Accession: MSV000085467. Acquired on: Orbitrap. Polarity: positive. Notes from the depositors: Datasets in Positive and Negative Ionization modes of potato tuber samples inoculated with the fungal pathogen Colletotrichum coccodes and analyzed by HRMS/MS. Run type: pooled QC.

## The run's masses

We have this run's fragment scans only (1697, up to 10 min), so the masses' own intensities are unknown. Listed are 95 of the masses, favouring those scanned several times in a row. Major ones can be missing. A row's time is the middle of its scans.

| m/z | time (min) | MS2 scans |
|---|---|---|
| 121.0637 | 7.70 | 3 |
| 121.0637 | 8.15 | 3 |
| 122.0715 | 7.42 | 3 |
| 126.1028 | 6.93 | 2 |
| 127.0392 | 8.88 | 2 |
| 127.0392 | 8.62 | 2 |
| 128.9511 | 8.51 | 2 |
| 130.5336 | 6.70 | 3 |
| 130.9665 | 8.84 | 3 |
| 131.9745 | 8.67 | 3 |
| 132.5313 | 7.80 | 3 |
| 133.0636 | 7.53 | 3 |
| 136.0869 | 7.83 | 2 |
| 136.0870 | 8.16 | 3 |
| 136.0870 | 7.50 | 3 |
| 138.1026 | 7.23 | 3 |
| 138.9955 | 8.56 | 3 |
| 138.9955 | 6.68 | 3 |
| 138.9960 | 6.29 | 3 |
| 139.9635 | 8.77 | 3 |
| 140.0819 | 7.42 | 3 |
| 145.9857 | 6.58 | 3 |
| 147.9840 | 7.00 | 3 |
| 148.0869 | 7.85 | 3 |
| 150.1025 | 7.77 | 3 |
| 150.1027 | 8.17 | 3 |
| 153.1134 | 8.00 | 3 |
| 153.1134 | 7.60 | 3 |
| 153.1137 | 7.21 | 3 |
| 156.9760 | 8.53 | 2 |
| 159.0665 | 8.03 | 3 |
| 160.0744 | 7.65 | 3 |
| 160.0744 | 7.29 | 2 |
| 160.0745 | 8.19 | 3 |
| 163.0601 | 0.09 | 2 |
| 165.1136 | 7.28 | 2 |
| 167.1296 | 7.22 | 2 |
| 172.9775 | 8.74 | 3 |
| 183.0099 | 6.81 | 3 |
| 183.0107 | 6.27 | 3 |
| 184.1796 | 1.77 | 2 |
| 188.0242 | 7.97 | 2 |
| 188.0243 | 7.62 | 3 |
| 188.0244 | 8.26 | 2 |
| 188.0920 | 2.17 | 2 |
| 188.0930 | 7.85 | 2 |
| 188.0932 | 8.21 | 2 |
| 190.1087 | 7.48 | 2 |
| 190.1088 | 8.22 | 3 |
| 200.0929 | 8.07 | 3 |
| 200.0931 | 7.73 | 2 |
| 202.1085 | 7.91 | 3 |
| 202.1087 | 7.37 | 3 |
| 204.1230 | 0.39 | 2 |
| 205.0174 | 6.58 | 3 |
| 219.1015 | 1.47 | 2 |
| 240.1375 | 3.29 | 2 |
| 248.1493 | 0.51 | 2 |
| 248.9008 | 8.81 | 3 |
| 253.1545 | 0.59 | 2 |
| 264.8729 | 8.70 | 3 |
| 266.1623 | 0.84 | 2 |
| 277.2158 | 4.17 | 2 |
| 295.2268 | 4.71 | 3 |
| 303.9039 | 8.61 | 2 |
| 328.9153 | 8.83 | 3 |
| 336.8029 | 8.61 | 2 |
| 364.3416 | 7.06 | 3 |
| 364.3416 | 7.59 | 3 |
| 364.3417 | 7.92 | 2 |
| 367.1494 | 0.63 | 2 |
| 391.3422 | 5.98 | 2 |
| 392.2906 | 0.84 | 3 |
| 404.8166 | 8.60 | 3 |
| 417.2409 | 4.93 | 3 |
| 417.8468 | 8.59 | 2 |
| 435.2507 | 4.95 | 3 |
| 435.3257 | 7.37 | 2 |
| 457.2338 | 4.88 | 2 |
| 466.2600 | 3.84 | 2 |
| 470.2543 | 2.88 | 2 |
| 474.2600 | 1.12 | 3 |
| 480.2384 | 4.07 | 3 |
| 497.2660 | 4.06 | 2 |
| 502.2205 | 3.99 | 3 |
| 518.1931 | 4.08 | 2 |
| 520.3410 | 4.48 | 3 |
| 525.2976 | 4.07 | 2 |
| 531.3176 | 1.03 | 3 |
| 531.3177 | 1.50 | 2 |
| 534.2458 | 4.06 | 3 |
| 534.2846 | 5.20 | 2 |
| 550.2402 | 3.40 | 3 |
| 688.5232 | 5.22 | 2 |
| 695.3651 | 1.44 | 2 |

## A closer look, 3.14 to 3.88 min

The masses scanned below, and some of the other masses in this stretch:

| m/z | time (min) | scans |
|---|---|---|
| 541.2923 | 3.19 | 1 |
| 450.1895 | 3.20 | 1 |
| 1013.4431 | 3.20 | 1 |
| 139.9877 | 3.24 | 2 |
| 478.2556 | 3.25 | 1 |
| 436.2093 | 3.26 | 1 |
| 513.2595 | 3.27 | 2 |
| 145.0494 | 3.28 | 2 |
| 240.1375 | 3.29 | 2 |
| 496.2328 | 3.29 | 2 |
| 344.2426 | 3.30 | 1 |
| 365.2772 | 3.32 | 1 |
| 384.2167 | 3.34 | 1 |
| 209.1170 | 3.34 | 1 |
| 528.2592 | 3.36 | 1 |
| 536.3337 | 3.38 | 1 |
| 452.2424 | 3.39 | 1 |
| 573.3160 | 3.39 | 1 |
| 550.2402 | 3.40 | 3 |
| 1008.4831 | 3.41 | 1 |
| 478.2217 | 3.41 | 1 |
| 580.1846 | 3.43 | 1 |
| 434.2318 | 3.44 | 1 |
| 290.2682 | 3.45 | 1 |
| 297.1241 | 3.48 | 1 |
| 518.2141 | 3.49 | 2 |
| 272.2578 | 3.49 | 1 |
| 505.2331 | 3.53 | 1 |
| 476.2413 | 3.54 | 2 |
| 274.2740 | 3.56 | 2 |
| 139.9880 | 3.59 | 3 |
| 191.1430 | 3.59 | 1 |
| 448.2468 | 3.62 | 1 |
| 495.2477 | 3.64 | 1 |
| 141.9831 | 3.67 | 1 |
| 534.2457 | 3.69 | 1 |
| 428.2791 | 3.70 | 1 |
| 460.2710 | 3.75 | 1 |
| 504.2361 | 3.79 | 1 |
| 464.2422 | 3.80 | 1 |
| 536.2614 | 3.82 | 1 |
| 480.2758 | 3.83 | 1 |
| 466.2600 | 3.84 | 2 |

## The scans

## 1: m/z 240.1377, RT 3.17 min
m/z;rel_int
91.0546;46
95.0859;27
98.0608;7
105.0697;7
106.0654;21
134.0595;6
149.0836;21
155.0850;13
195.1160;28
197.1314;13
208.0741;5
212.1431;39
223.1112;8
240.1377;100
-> Tentative composition C16H18NO+.
Fragment ions:
- 240.1377 = precursor
- 223.1112 = C16H15O+ (loss of NH3)
- 212.1431 = C15H18N+ (loss of CO)
- 155.0850 = C12H11+ (loss of C4H7NO)
- 149.0836 = C9H11NO+•
- 134.0595 = C8H8NO+
- 106.0654 = C7H8N+
- 105.0697 = C8H9+
- 98.0608 = C5H8NO+
- 95.0859 = C7H11+
- 91.0546 = C7H7+

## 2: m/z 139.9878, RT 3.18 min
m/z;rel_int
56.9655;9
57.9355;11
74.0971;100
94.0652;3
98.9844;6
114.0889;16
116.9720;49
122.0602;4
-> Likely inorganic or metal-containing ion. This scan alone may not settle the call.

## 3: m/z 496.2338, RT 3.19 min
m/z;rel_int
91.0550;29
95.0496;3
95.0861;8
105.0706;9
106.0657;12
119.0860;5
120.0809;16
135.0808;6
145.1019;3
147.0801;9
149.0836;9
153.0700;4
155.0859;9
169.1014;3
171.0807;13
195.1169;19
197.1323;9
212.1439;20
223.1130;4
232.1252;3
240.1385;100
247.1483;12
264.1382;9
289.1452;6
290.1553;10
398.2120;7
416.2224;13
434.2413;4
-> Likely formula C28H33NO7 ([M+H]+, ion C28H34NO7+).
Ranked candidates for C28H33NO7 [M+H]+:
- CC1=C(C)C2C(Cc3ccccc3)NC(=O)C23OC(=O)OC=CC(C)(O)C(=O)C(C)CC=CC3C1O 0.22
- Cytochalasine, CC1CC=CC2C3OC3(C)C(C)C3C(Cc4ccccc4)NC(=O)C23OC(=O)OC=CC(C)(O)C1=O 0.13
- none of these 0.65
Fragment ions:
- 416.2224 = C27H30NO3+ (loss of CH4O4)
- 398.2120 = C27H28NO2+
- 290.1553 = C20H20NO+
- 289.1452 = C17H21O4+
- 264.1382 = C18H18NO+
- 247.1483 = C19H19+
- 240.1385 = C16H18NO+
- 212.1439 = C15H18N+
- 197.1323 = C15H17+
- 195.1169 = C15H15+
- 171.0807 = C12H11O+
- 155.0859 = C12H11+
- 153.0700 = C12H9+
- 147.0801 = C10H11O+
- 135.0808 = C9H11O+
- 120.0809 = C8H10N+
- 119.0860 = C9H11+
- 106.0657 = C7H8N+
- 105.0706 = C8H9+
- 95.0861 = C7H11+
- 91.0550 = C7H7+

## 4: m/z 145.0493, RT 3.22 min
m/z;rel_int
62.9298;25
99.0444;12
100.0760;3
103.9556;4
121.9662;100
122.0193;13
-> The ion is C6H9O4+. Much of the strong signal is not assigned to this ion.

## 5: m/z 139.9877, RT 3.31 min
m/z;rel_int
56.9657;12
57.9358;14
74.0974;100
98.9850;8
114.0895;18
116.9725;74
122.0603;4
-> Likely inorganic or metal-containing ion. This scan alone may not settle the call.

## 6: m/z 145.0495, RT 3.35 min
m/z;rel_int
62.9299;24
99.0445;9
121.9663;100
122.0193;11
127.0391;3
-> The ion is C6H9O4+. Possibly formed in the source. Much of the strong signal is not assigned to this ion.

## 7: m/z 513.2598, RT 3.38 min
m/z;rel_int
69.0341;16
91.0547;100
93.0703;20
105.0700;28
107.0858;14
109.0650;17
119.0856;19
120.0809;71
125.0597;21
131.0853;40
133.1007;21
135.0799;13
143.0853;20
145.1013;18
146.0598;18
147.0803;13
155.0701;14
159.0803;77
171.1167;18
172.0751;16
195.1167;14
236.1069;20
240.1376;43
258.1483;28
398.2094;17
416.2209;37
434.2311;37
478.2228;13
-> Elutes with scan 3, and together they fit one molecule, C28H33NO7, as [M+H]+ there and [M+NH4]+ here. Tentative: Cytochalasine (C28H33NO7, [M+NH4]+), c1cccc(CC2N=C(O)C34OC(=O)OC=CC(C)(O)C(=O)C(C)CC=CC3C3OC3(C)C(C)C24)c1, or a close isomer.
Fragment ions:
- 478.2228 = C28H32NO6+ (loss of H2O + NH3)
- 434.2311 = C24H34O7+•
- 416.2209 = C24H32O6+•
- 398.2094 = C24H30O5+•
- 258.1483 = C16H20NO2+
- 195.1167 = C15H15+
- 172.0751 = C11H10NO+
- 171.1167 = C13H15+
- 159.0803 = C11H11O+
- 155.0701 = C8H11O3+
- 146.0598 = C9H8NO+
- 145.1013 = C11H13+
- 143.0853 = C11H11+
- 131.0853 = C10H11+
- 125.0597 = C7H9O2+
- 120.0809 = C8H10N+
- 119.0856 = C9H11+
- 107.0858 = C8H11+
- 105.0700 = C8H9+
- 93.0703 = C7H9+
- 91.0547 = C7H7+
- 69.0341 = C4H5O+

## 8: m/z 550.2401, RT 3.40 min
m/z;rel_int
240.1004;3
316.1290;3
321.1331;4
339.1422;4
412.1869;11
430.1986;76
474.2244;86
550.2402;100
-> Likely formula C29H37NO8 ([M+Na]+, ion C29H37NNaO8+).
Ranked candidates for C29H37NO8 [M+Na]+:
- COC(=O)OC12C(=O)NC(Cc3ccccc3)C1C(C)C1(C)OC1C2C=CCC(C)C(=O)C(C)(O)CC=O 0.41
- Cytochalasin Z19, C=C1C(C)C2C(Cc3ccccc3)NC(=O)C2(OC(=O)OC)C(C=CCC(C)C(=O)C(C)(O)CC=O)C1O 0.09
- none of these 0.50
Fragment ions:
- 550.2402 = precursor
- 474.2244 = C27H33NNaO5+ (loss of C2H4O3)
- 430.1986 = C25H29NNaO4+
- 412.1869 = C22H29NaO6+•
- 339.1422 = C15H24NaO7+
- 321.1331 = C17H21O6+

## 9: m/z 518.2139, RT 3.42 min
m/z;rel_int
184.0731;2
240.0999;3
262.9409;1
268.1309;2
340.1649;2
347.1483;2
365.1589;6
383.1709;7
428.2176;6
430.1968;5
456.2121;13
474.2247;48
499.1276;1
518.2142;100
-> Likely formula C28H33NO7 ([M+Na]+, ion C28H33NNaO7+).
Fragment ions:
- 518.2142 = precursor
- 474.2247 = C27H33NNaO5+ (loss of CO2)
- 383.1709 = C20H26NNaO5+•
- 268.1309 = C15H19NNaO2+
- 240.0999 = C13H15NNaO2+

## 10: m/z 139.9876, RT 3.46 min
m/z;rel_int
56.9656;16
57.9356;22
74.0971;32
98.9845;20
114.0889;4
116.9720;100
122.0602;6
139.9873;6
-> Likely inorganic or metal-containing ion.

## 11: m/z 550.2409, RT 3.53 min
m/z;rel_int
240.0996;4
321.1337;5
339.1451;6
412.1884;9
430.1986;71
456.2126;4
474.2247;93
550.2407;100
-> Likely formula C29H37NO8 ([M+Na]+, ion C29H37NNaO8+).
Ranked candidates for C29H37NO8 [M+Na]+:
- COC(=O)OC12C(=O)NC(Cc3ccccc3)C1C(C)C1(C)OC1C2C=CCC(C)C(=O)C(C)(O)CC=O 0.41
- Cytochalasin Z19, C=C1C(C)C2C(Cc3ccccc3)NC(=O)C2(OC(=O)OC)C(C=CCC(C)C(=O)C(C)(O)CC=O)C1O 0.09
- none of these 0.50
Fragment ions:
- 550.2407 = precursor
- 474.2247 = C27H33NNaO5+ (loss of C2H4O3)
- 430.1986 = C25H29NNaO4+
- 412.1884 = C25H27NNaO3+
- 339.1451 = C17H23O7+
- 321.1337 = C17H21O6+

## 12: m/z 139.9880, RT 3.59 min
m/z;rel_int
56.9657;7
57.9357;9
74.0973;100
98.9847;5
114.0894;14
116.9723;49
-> Likely inorganic or metal-containing ion. This scan alone may not settle the call.

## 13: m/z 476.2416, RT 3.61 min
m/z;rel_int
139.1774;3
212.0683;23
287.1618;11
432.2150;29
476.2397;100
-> Tentative composition C27H35NNaO5+. Another ion of the same compound would help confirm this.
Fragment ions:
- 476.2397 = precursor
- 432.2150 = C25H31NNaO4+ (loss of C2H4O)
- 287.1618 = C16H24NaO3+
- 212.0683 = C11H11NNaO2+

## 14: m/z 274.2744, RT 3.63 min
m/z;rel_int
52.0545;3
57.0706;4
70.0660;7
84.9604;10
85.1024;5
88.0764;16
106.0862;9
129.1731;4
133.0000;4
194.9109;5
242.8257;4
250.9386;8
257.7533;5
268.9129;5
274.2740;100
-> The ion is C16H36NO2+.

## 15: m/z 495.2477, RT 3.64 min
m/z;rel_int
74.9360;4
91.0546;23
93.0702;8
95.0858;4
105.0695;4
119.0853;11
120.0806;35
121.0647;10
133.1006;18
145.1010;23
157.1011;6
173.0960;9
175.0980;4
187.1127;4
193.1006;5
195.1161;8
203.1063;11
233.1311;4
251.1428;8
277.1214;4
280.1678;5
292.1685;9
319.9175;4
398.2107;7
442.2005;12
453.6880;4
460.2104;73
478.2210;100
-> Likely formula C28H31NO6 ([M+NH4]+, ion C28H35N2O6+).

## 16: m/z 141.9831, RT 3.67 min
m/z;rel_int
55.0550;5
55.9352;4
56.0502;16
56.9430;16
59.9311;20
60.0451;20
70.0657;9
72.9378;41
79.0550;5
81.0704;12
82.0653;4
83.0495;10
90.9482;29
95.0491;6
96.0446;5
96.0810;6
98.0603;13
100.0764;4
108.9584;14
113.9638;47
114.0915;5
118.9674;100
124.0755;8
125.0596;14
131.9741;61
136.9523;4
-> Reads as chromium adduct ion (CrC2H6N2O2+).

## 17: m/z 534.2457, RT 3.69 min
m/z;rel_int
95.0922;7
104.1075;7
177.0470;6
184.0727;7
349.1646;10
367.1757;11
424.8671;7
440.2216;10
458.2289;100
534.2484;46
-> Formula candidates: C24H41NO10P+, score 0.22. Low-mass fragments fit 104.1075 C5H14NO+.

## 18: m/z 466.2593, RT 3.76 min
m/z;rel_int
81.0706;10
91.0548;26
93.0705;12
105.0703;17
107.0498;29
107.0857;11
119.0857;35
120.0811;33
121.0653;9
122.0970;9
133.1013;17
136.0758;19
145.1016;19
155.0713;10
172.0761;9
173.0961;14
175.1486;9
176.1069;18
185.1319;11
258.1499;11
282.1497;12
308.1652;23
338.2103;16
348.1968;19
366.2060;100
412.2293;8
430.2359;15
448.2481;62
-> The ion is C28H36NO5+.
Fragment ions:
- 448.2481 = C28H34NO4+ (loss of H2O)
- 412.2293 = C28H30NO2+ (loss of 3 H2O)
- 366.2060 = C23H28NO3+
- 348.1968 = C23H26NO2+
- 338.2103 = C19H30O5+•
- 308.1652 = C20H22NO2+
- 282.1497 = C18H20NO2+
- 258.1499 = C16H20NO2+
- 185.1319 = C14H17+
- 176.1069 = C11H14NO+
- 175.1486 = C13H19+
- 173.0961 = C12H13O+
- 172.0761 = C11H10NO+
- 155.0713 = C8H11O3+
- 145.1016 = C11H13+
- 136.0758 = C8H10NO+
- 133.1013 = C10H13+
- 122.0970 = C8H12N+
- 121.0653 = C8H9O+
- 120.0811 = C8H10N+
- 119.0857 = C9H11+
- 107.0857 = C8H11+
- 107.0498 = C7H7O+
- 105.0703 = C8H9+
- 93.0705 = C7H9+
- 91.0548 = C7H7+
- 81.0706 = C6H9+

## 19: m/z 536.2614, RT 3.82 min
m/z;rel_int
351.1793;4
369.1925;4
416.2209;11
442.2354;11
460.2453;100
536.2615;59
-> Formula candidates: C29H39NNaO7+, score 0.35.

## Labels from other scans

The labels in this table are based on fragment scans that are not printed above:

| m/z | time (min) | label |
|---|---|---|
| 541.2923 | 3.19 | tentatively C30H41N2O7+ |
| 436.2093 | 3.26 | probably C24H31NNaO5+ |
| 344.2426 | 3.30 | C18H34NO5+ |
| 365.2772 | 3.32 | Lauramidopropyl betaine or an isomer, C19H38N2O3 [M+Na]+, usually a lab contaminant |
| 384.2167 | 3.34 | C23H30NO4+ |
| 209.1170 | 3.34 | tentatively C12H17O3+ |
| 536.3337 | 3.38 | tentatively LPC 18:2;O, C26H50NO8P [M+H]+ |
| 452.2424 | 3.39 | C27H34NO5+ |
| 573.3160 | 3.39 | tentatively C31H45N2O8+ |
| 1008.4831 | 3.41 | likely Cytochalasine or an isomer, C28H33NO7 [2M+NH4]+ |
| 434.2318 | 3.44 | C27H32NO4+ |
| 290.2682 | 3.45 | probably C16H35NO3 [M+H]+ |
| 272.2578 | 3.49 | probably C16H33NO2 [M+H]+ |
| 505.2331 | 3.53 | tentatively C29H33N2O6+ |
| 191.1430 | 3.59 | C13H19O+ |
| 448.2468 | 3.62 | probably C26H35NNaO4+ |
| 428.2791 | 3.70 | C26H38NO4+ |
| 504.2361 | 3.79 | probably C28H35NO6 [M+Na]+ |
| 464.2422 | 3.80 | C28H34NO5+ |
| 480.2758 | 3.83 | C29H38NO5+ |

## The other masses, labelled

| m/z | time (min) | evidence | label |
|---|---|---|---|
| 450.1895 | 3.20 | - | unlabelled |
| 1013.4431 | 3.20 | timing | probably [2M+Na]+ of the molecule that gives 513.2595 (tentatively Cytochalasine or an isomer) |
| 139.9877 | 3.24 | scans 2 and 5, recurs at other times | probably an inorganic or metal-containing ion (perhaps background, or a peak's tail) |
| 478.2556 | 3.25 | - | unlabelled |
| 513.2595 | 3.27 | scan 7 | tentatively Cytochalasine or an isomer, C28H33NO7 [M+NH4]+ |
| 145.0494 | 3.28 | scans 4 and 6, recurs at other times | probably C6H9O4+ (the spectrum may be mixed) (perhaps background, or a peak's tail) |
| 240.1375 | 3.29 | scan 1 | tentatively C16H18NO+ |
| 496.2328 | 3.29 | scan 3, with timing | probably [M+H]+ of the molecule that gives 513.2595 (tentatively Cytochalasine or an isomer) |
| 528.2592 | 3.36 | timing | probably [M+H]+ of the molecule that gives 550.2402 (C29H37NO8) |
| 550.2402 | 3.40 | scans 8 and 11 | probably C29H37NO8 [M+Na]+ |
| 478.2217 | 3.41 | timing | probably [M+H-H2O]+ of the molecule that gives 1008.4831 (likely Cytochalasine or an isomer) |
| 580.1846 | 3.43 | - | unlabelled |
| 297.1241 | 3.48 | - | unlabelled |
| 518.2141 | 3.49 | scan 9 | probably C28H33NO7 [M+Na]+ |
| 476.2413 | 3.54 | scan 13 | tentatively C27H35NNaO5+ |
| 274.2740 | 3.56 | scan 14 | probably C16H36NO2+ |
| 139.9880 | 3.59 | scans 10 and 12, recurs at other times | probably an inorganic or metal-containing ion (perhaps background, or a peak's tail) |
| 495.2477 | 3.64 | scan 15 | probably C28H31NO6 [M+NH4]+ |
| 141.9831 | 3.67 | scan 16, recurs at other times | probably a chromium adduct ion (perhaps background, or a peak's tail) |
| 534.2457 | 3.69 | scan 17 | unlabelled |
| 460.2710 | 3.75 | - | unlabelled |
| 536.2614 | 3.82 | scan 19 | unlabelled |
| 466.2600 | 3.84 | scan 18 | C28H36NO5+ |

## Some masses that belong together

- At 3.27 min, 3 masses probably come from one molecule, tentatively Cytochalasine or an isomer (C28H33NO7): 513.2595 [M+NH4]+, 496.2328 [M+H]+ and 1013.4431 [2M+Na]+.
- At 3.40 min, 2 masses probably come from one molecule, C29H37NO8: 550.2402 [M+Na]+ and 528.2592 [M+H]+.
- At 3.41 min, 2 masses probably come from one molecule, likely Cytochalasine or an isomer (C28H33NO7): 1008.4831 [2M+NH4]+ and 478.2217 [M+H-H2O]+.